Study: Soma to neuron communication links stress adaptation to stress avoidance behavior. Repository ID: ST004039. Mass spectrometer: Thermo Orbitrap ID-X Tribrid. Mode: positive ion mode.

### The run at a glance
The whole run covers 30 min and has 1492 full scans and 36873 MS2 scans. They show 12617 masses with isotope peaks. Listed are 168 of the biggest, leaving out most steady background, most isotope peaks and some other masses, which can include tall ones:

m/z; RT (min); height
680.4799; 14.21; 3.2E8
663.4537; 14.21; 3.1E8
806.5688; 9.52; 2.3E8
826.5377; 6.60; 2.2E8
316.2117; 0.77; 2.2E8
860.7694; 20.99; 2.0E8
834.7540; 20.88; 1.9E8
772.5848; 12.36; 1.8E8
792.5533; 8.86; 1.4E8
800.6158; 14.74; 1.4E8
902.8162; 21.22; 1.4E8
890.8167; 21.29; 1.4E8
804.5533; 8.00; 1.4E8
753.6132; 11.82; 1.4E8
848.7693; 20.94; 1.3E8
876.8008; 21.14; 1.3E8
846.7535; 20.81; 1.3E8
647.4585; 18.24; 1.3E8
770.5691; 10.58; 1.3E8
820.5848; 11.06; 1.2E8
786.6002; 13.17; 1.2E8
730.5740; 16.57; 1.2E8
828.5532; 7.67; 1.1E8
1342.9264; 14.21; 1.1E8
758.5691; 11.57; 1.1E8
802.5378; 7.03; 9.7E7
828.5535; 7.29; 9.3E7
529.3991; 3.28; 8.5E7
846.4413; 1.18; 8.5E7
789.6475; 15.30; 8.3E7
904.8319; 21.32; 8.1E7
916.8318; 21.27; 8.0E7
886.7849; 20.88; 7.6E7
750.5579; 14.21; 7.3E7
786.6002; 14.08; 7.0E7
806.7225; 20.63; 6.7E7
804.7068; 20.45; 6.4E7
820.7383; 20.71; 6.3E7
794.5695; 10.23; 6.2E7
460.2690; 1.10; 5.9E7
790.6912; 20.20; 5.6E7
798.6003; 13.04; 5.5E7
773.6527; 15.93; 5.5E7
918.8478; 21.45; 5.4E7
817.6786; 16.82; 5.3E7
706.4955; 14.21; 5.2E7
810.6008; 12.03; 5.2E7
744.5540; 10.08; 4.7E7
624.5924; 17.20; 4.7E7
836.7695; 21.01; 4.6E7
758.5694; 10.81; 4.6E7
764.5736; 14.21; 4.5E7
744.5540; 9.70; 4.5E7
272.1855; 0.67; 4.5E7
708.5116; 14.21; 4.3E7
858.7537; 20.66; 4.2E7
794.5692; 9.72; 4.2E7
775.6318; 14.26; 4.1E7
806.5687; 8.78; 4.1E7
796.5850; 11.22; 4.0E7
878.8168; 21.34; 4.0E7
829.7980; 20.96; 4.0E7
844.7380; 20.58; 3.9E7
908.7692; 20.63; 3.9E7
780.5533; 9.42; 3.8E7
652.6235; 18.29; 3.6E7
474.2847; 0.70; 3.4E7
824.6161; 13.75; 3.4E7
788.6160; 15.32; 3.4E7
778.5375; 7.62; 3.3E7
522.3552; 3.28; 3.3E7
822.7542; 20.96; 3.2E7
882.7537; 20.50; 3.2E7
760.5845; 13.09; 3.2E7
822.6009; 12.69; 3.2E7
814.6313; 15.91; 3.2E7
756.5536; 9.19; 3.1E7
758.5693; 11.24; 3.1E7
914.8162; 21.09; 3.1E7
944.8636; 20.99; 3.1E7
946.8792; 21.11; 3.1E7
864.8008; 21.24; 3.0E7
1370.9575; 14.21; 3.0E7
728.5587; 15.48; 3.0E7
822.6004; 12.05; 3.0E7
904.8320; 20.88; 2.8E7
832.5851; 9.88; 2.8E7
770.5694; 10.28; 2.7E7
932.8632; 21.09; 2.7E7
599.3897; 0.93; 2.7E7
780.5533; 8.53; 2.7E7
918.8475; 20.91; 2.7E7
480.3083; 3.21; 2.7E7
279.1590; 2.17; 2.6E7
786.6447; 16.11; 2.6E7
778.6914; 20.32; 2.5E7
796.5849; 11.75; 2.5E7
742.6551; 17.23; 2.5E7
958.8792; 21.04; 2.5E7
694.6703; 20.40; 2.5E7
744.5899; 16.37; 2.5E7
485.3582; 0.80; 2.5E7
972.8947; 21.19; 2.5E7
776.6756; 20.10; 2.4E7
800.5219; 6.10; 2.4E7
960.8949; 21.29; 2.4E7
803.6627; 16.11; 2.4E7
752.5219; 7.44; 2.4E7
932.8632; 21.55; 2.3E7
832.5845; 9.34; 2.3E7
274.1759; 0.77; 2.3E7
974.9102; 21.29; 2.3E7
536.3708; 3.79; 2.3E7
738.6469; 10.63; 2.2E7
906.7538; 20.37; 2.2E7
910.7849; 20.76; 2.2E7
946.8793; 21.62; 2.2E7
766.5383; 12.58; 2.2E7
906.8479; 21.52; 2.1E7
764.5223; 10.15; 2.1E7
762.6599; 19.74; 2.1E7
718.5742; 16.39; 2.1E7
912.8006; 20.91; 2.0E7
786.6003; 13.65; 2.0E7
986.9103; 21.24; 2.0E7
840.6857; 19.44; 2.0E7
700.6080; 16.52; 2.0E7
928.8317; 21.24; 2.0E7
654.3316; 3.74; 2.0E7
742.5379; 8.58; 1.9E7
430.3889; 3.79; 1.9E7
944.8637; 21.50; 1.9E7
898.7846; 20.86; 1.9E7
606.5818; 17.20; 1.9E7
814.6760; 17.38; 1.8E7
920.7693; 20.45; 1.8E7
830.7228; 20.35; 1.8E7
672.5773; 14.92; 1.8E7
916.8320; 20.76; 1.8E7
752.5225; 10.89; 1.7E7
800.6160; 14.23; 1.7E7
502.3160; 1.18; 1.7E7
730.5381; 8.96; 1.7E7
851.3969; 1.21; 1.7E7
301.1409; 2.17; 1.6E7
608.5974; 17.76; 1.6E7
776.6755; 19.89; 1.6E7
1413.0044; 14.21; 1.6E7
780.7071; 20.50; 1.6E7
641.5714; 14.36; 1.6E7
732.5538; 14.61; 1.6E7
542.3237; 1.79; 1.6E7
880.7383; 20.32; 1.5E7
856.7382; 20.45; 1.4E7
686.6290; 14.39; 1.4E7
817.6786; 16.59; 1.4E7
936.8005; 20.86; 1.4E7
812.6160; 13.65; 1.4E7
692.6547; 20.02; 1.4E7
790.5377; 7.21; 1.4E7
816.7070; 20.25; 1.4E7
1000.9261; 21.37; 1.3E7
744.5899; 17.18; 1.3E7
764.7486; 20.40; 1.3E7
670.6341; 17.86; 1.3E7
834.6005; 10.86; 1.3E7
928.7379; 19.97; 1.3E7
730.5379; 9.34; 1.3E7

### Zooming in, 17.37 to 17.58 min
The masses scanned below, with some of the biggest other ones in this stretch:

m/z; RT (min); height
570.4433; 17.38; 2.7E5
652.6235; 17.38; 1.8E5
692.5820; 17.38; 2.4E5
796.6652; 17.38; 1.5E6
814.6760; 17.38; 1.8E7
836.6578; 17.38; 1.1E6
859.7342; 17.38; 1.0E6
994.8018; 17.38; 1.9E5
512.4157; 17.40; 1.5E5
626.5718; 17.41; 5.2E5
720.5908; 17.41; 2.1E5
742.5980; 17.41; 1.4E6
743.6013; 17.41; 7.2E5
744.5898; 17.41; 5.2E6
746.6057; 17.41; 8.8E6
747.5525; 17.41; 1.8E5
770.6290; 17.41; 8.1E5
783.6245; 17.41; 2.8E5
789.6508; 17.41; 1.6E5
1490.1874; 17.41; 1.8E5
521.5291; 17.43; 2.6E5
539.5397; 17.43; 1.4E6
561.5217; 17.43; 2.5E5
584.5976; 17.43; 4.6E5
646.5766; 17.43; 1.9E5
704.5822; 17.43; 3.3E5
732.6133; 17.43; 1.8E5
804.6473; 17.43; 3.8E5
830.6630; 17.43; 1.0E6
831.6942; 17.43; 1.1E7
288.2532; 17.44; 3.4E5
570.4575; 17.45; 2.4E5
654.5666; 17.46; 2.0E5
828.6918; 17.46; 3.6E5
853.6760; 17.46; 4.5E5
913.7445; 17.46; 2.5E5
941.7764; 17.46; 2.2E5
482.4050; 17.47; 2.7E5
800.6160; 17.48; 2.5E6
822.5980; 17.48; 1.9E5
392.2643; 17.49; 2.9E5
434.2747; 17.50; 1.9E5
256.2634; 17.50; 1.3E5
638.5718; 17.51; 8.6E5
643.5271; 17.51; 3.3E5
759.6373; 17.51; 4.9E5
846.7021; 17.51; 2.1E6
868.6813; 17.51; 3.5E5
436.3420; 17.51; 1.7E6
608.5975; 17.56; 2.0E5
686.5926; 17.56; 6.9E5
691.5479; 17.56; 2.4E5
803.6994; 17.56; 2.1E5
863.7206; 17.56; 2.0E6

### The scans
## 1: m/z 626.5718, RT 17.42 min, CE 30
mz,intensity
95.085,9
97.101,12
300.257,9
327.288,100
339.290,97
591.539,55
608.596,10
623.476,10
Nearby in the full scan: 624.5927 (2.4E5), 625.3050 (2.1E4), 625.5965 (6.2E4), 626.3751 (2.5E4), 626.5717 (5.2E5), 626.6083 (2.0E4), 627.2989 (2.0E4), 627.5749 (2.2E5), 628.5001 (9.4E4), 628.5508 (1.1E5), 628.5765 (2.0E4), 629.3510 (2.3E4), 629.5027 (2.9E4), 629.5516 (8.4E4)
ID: Likely formula C38H72O5 ([M+NH4]+, ion C38H76NO5+). (p = 0.95). Class: Glycerolipids.
Peaks:
- 95.085: C7H11+
- 97.101: C7H13+
- 327.288: C20H39O3+
- 339.290: C21H39O3+

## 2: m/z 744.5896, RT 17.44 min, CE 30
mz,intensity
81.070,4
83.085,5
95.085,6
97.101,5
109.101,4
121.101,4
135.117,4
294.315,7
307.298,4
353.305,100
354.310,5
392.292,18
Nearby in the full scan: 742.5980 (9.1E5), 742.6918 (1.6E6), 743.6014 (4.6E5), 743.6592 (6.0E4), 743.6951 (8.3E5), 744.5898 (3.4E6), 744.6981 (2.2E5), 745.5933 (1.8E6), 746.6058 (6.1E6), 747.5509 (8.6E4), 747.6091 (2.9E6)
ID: Composition C42H83NO7P+; not identified further. (p = 1.00). Class: Glycerophospholipids.
Peaks:
- 81.070: C6H9+
- 83.085: C6H11+
- 95.085: C7H11+
- 97.101: C7H13+
- 109.101: C8H13+
- 121.101: C9H13+
- 135.117: C10H15+
- 294.315: C20H40N+
- 353.305: C22H41O3+
- 392.292: C20H43NO4P+

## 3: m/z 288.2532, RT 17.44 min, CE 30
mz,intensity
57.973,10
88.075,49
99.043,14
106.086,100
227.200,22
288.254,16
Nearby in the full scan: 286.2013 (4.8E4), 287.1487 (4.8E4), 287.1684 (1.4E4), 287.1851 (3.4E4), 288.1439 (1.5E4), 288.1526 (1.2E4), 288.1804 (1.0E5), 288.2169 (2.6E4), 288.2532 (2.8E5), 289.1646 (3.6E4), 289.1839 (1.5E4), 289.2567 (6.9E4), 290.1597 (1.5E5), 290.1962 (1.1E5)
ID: [M+H]+ of C16H33NO3: Lauryl diethanolamide, CCCCCCCCCCCC(=O)N(CCO)CCO, or an isomer much like it. (p = 0.98). Class: Fatty Acyls.
Candidates for C16H33NO3 [M+H]+, with the chance of each:
- Lauryl diethanolamide, CCCCCCCCCCCC(=O)N(CCO)CCO: 0.16
- none of these: 0.84
Peaks:
- 88.075: C4H10NO+
- 99.043: C5H7O2+
- 106.086: C4H12NO2+
- 227.200: C14H27O2+ (loss of C2H7NO)
- 288.254: precursor

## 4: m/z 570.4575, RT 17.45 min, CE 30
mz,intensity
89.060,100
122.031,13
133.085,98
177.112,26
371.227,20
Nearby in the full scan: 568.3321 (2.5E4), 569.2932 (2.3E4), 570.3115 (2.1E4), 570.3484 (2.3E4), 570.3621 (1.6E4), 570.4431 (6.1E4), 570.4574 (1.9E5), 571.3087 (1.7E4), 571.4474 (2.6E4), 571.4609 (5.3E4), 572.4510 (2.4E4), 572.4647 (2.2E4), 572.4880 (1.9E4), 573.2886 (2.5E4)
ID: Likely formula C29H60O9 ([M+NH4]+, ion C29H64NO9+). (p = 0.95). Class: Organooxygen compounds.
Candidates for C29H60O9 [M+NH4]+, with the chance of each:
- CCCCCCCCCCCC(C)OCCOCCOCCOCCOCCOCCOCCOCCO: 0.26
- CCCCCCCCCCCCCOCCOCCOCCOCCOCCOCCOCCOCCO: 0.14
- CCCCCCCCCCC(CC)OCCOCCOCCOCCOCCOCCOCCOCCO (in silico): 0.04
- CCCCCCC(CCCCCC)OCCOCCOCCOCCOCCOCCOCCOCCO (in silico): 0.03
- none of these: 0.53
Peaks:
- 89.060: C4H9O2+
- 133.085: C6H13O3+
- 177.112: C8H17O4+
- 371.227: C16H35O9+

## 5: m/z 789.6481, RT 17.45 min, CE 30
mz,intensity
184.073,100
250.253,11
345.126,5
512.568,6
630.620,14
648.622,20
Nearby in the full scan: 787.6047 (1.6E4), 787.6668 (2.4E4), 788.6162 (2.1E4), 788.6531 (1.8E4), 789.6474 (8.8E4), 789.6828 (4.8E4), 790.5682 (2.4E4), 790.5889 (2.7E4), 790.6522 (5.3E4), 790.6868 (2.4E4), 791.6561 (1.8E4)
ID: Composition C44H90N2O7P+; not identified further. (p = 0.92). Class: Organic phosphoric acids and derivatives.
Peaks:
- 184.073: C5H15NO4P+
- 250.253: C17H32N+

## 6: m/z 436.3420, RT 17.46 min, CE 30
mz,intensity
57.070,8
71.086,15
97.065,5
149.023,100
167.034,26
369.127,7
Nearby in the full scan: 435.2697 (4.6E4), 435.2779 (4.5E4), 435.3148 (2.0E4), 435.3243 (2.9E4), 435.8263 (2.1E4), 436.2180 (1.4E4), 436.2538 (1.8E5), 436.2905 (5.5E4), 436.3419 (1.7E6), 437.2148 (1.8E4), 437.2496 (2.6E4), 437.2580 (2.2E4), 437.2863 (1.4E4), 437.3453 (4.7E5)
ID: Likely formula C26H42O4 ([M+NH4]+, ion C26H46NO4+). (p = 0.93). Class: Benzene and substituted derivatives.
Candidates for C26H42O4 [M+NH4]+, with the chance of each:
- Dinonyl phthalate, CCCCCCCCCOC(=O)c1ccccc1C(=O)OCCCCCCCCC: 0.11
- Octyl decyl phthalate, CCCCCCCCCCOC(=O)c1ccccc1C(=O)OCCCCCCCC: 0.05
- 1-O-heptyl 2-O-undecyl benzene-1,2-dicarboxylate, CCCCCCCCCCCOC(=O)c1ccccc1C(=O)OCCCCCCC: 0.04
- bis(2-ethylheptyl) benzene-1,2-dicarboxylate, CCCCCC(CC)COC(=O)c1ccccc1C(=O)OCC(CC)CCCCC: 0.03
- none of these: 0.77
Peaks:
- 57.070: C4H9+
- 71.086: C5H11+
- 97.065: C6H9O+
- 149.023: C8H5O3+
- 167.034: C8H7O4+

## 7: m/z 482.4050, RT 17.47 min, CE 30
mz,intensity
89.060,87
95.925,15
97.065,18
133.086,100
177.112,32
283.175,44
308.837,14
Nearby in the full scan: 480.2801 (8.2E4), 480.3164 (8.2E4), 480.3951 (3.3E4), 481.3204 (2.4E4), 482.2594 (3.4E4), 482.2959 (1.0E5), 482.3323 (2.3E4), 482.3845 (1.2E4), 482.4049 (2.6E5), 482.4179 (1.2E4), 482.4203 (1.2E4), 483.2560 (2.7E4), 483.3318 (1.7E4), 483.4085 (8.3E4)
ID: Likely formula C25H52O7 ([M+NH4]+, ion C25H56NO7+). (p = 0.92). Class: Organooxygen compounds.
Candidates for C25H52O7 [M+NH4]+, with the chance of each:
- CCCCCCCCCCCCCOCCOCCOCCOCCOCCOCCO: 0.28
- CCCCCCCCCCCC(C)OCCOCCOCCOCCOCCOCCO (in silico): 0.06
- none of these: 0.66
Peaks:
- 97.065: C6H9O+
- 283.175: C12H27O7+

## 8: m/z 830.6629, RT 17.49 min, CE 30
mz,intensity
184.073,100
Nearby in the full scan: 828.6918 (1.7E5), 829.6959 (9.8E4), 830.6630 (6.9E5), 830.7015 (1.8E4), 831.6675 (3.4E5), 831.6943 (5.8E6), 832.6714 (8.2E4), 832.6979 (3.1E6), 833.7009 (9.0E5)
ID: Composition C47H93NO8P+; not identified further. (p = 1.00). Class: Glycerophospholipids.
Peaks:
- 184.073: C5H15NO4P+

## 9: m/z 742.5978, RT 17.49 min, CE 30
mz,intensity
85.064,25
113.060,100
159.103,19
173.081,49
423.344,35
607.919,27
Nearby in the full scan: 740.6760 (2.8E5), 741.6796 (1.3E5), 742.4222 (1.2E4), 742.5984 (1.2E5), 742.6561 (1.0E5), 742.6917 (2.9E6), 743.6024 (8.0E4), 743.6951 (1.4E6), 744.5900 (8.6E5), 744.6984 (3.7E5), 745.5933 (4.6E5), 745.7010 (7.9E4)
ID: Best ion formula, uncertain: C46H80NO6+. The spectrum may be mixed.
Peaks:
- 85.064: C5H9O+
- 113.060: C6H9O2+
- 173.081: C8H13O4+

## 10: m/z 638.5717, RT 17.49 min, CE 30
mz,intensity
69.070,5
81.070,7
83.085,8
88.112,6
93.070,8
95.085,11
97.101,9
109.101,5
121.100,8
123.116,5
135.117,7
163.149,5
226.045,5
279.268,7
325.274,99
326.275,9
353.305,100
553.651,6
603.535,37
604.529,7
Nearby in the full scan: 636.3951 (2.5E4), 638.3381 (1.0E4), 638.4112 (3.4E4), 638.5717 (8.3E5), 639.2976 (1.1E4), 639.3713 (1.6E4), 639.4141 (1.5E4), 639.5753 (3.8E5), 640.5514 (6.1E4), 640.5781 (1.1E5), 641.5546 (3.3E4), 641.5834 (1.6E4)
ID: [M+NH4]+ of DG 17:1_19:1, C39H72O5 (rule-based lipid annotation).
Peaks:
- 69.070: C5H9+
- 81.070: C6H9+
- 83.085: C6H11+
- 88.112: C5H14N+
- 93.070: C7H9+
- 95.085: C7H11+
- 97.101: C7H13+
- 109.101: C8H13+
- 121.100: C9H13+
- 123.116: C9H15+
- 135.117: C10H15+
- 163.149: C12H19+
- 279.268: C19H35O+
- 325.274: C20H37O3+
- 353.305: C22H41O3+
- 603.535: C39H71O4+ (loss of H2O + NH3)
- 604.529: C38H70NO4+

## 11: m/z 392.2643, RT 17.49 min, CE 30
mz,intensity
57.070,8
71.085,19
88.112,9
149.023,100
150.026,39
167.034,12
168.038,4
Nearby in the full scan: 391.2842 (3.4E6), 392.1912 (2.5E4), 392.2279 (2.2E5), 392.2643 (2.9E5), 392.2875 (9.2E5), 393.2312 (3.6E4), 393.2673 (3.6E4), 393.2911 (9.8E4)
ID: By mass alone: 88.112 C5H14N+, 71.085 C5H11+, 57.070 C4H9+. The spectrum may be mixed.

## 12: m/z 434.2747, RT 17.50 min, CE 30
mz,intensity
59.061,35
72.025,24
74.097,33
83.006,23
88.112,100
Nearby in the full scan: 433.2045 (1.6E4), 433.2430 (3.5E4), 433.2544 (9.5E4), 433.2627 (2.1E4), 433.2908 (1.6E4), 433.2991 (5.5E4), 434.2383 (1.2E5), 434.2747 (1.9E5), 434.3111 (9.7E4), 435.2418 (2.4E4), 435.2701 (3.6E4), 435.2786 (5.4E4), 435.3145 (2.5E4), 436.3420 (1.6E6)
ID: By mass alone: 88.112 C5H14N+, 59.061 C2H7N2+. The spectrum may be mixed.

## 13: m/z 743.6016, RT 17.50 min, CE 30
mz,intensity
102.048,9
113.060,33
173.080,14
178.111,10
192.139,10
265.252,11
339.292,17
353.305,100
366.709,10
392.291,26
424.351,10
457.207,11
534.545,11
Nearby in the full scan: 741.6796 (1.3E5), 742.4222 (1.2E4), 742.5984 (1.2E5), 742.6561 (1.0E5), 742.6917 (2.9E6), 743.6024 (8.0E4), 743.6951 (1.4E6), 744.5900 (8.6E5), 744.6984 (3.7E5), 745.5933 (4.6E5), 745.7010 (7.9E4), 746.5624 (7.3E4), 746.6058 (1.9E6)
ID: Best ion formula, uncertain: C46H80NO6+. The spectrum may be mixed.

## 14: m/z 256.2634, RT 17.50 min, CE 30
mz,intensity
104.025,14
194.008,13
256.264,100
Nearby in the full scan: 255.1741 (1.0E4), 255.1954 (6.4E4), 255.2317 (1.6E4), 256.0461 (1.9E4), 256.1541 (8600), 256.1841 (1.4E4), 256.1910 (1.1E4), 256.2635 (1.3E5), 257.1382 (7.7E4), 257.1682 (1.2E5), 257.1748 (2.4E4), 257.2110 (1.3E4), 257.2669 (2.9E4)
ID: Best ion formula, uncertain: C16H34NO+. May be an in-source fragment.

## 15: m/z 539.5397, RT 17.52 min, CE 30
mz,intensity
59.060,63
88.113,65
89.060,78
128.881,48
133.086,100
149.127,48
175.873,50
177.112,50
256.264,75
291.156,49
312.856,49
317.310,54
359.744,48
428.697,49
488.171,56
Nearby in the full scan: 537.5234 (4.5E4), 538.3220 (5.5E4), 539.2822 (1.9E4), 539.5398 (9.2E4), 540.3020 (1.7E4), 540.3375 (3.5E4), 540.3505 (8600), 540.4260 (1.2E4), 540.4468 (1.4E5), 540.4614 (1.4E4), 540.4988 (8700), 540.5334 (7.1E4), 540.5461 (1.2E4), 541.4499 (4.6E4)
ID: Best ion formula, uncertain: C35H71O3+. A better scan would help confirm this. Much of the strong signal is not assigned to this ion.

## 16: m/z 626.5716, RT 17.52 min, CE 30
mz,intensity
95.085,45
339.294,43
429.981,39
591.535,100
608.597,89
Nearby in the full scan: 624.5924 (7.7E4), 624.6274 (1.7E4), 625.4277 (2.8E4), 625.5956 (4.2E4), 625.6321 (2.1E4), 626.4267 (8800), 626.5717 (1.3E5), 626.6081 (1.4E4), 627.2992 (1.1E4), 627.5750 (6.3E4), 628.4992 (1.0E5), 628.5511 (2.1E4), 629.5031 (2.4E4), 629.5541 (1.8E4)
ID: Composition C38H76NO5+; not identified further. A better scan would help confirm this.

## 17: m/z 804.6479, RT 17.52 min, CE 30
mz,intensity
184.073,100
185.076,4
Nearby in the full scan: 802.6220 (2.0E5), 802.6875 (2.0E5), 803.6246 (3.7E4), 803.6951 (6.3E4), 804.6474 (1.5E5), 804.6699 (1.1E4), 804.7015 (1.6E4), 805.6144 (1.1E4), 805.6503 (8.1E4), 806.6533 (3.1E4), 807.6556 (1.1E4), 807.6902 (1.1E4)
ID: [M+H]+ of PC 37:0, C45H90NO8P (rule-based lipid annotation). Only the total of carbons and double bonds is known.
Peaks:
- 184.073: C5H15NO4P+

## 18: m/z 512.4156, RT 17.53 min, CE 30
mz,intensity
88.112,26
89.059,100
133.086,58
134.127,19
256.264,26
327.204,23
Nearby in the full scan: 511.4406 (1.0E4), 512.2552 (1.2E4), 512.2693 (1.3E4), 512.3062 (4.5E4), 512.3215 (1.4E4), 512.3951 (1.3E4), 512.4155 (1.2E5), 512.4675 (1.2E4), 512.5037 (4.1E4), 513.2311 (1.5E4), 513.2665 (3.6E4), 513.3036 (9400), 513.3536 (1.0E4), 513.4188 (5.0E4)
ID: Composition C26H58NO8+; not identified further. (p = 0.99). Class: Organooxygen compounds.
Peaks:
- 89.059: C4H9O2+
- 133.086: C6H13O3+

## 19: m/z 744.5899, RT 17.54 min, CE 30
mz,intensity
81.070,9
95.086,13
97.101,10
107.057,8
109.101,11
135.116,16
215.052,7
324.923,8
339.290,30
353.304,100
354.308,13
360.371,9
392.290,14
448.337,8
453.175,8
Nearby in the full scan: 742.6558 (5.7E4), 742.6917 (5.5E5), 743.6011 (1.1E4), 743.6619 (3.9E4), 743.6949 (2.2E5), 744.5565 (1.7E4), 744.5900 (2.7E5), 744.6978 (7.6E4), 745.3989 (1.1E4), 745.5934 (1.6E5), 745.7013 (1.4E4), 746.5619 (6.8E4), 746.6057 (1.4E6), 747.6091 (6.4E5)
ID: Composition C42H83NO7P+; not identified further. (p = 1.00). Class: Glycerophospholipids.
Peaks:
- 81.070: C6H9+
- 95.086: C7H11+
- 97.101: C7H13+
- 109.101: C8H13+
- 135.116: C10H15+
- 339.290: C21H39O3+
- 353.304: C22H41O3+
- 392.290: C24H40O4+•

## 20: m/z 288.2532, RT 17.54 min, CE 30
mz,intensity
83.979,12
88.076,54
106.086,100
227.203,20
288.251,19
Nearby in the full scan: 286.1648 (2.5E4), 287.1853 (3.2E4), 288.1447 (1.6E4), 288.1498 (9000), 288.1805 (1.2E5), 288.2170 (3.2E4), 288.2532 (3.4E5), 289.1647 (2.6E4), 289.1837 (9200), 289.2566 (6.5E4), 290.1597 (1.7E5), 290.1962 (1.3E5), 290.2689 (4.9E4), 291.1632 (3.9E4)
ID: [M+H]+ of C16H33NO3: Lauryl diethanolamide, CCCCCCCCCCCC(=O)N(CCO)CCO, or an isomer much like it. (p = 0.99). Class: Fatty Acyls.
Candidates for C16H33NO3 [M+H]+, with the chance of each:
- Lauryl diethanolamide, CCCCCCCCCCCC(=O)N(CCO)CCO: 0.16
- none of these: 0.84
Peaks:
- 88.076: C4H10NO+
- 106.086: C4H12NO2+
- 288.251: precursor

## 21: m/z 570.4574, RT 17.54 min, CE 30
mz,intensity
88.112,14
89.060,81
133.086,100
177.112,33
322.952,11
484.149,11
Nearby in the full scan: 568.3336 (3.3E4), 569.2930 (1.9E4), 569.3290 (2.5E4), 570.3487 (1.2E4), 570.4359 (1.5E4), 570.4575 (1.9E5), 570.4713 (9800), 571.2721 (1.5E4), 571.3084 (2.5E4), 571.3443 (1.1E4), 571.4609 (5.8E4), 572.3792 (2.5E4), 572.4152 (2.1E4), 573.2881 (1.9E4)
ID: Likely formula C29H60O9 ([M+NH4]+, ion C29H64NO9+). (p = 0.93). Class: Organooxygen compounds.
Candidates for C29H60O9 [M+NH4]+, with the chance of each:
- CCCCCCCCCCCC(C)OCCOCCOCCOCCOCCOCCOCCOCCO: 0.26
- CCCCCCCCCCCCCOCCOCCOCCOCCOCCOCCOCCOCCO: 0.14
- CCCCCCCCCCC(CC)OCCOCCOCCOCCOCCOCCOCCOCCO (in silico): 0.04
- CCCCCCC(CCCCCC)OCCOCCOCCOCCOCCOCCOCCOCCO (in silico): 0.03
- none of these: 0.53
Peaks:
- 89.060: C4H9O2+
- 133.086: C6H13O3+
- 177.112: C8H17O4+

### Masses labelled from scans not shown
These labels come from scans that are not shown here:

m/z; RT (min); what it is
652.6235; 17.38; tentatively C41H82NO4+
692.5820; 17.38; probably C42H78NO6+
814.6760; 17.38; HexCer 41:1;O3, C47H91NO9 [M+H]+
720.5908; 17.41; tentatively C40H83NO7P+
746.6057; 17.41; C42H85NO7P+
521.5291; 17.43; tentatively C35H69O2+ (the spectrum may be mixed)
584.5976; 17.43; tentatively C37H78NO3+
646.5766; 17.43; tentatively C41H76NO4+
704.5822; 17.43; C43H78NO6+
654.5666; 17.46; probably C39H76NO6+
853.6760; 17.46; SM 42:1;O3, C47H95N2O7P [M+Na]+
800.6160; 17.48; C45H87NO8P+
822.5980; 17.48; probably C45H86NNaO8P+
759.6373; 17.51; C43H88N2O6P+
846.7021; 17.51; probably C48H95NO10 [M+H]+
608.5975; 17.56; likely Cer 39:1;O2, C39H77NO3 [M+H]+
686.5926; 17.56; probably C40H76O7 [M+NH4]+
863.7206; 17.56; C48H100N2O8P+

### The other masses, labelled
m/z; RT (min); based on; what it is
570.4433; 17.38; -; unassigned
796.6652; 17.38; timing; probably [M+H-H2O]+ of the molecule that gives 814.6760 (HexCer 41:1;O3)
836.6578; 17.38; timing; probably [M+Na]+ of the molecule that gives 814.6760 (HexCer 41:1;O3)
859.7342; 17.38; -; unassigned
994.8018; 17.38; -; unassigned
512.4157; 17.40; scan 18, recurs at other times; C26H58NO8+ (perhaps background, or a peak's tail)
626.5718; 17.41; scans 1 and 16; probably C38H72O5 [M+NH4]+
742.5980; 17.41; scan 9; tentatively C46H80NO6+ (the spectrum may be mixed)
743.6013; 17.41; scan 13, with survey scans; probably an isotope peak of 742.5980
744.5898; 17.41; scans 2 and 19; C42H83NO7P+
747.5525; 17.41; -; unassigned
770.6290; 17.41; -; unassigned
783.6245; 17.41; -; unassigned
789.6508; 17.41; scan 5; C44H90N2O7P+
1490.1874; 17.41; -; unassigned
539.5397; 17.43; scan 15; tentatively C35H71O3+ (the spectrum may be mixed)
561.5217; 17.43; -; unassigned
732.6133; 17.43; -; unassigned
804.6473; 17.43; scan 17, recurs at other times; PC 37:0, C45H90NO8P [M+H]+ (perhaps background, or a peak's tail)
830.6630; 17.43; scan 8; C47H93NO8P+
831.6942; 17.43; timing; probably [M+H]+ of the molecule that gives 853.6760 (SM 42:1;O3)
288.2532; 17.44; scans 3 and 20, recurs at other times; Lauryl diethanolamide or an isomer, C16H33NO3 [M+H]+, usually a lab contaminant (perhaps background, or a peak's tail)
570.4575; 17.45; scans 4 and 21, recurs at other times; probably C29H60O9 [M+NH4]+ (perhaps background, or a peak's tail)
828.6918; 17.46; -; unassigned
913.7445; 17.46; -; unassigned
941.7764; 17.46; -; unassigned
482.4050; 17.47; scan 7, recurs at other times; probably C25H52O7 [M+NH4]+ (perhaps background, or a peak's tail)
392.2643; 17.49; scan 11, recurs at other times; unassigned (perhaps background, or a peak's tail)
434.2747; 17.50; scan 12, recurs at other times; unassigned (perhaps background, or a peak's tail)
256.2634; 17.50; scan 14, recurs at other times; tentatively C16H34NO+ (perhaps background, or a peak's tail)
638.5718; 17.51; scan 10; DG 17:1_19:1, C39H72O5 [M+NH4]+
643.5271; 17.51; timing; probably [M+Na]+ of the molecule that gives 638.5718 (DG 17:1_19:1)
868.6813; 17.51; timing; probably [M+Na]+ of the molecule that gives 846.7021 (C48H95NO10)
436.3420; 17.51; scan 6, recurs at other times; probably C26H42O4 [M+NH4]+ (perhaps background, or a peak's tail)
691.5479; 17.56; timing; probably [M+Na]+ of the molecule that gives 686.5926 (C40H76O7)
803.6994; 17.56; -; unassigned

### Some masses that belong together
- At 17.38 min, 3 masses probably come from one molecule, HexCer 41:1;O3 (C47H91NO9): 814.6760 [M+H]+, 836.6578 [M+Na]+ and 796.6652 [M+H-H2O]+.
- At 17.46 min, 2 masses probably come from one molecule, SM 42:1;O3 (C47H95N2O7P): 853.6760 [M+Na]+ and 831.6942 [M+H]+.
- At 17.51 min, 2 masses probably come from one molecule, DG 17:1_19:1 (C39H72O5): 638.5718 [M+NH4]+ and 643.5271 [M+Na]+.
- At 17.51 min, 2 masses probably come from one molecule, C48H95NO10: 846.7021 [M+H]+ and 868.6813 [M+Na]+.
- At 17.56 min, 2 masses probably come from one molecule, C40H76O7: 686.5926 [M+NH4]+ and 691.5479 [M+Na]+.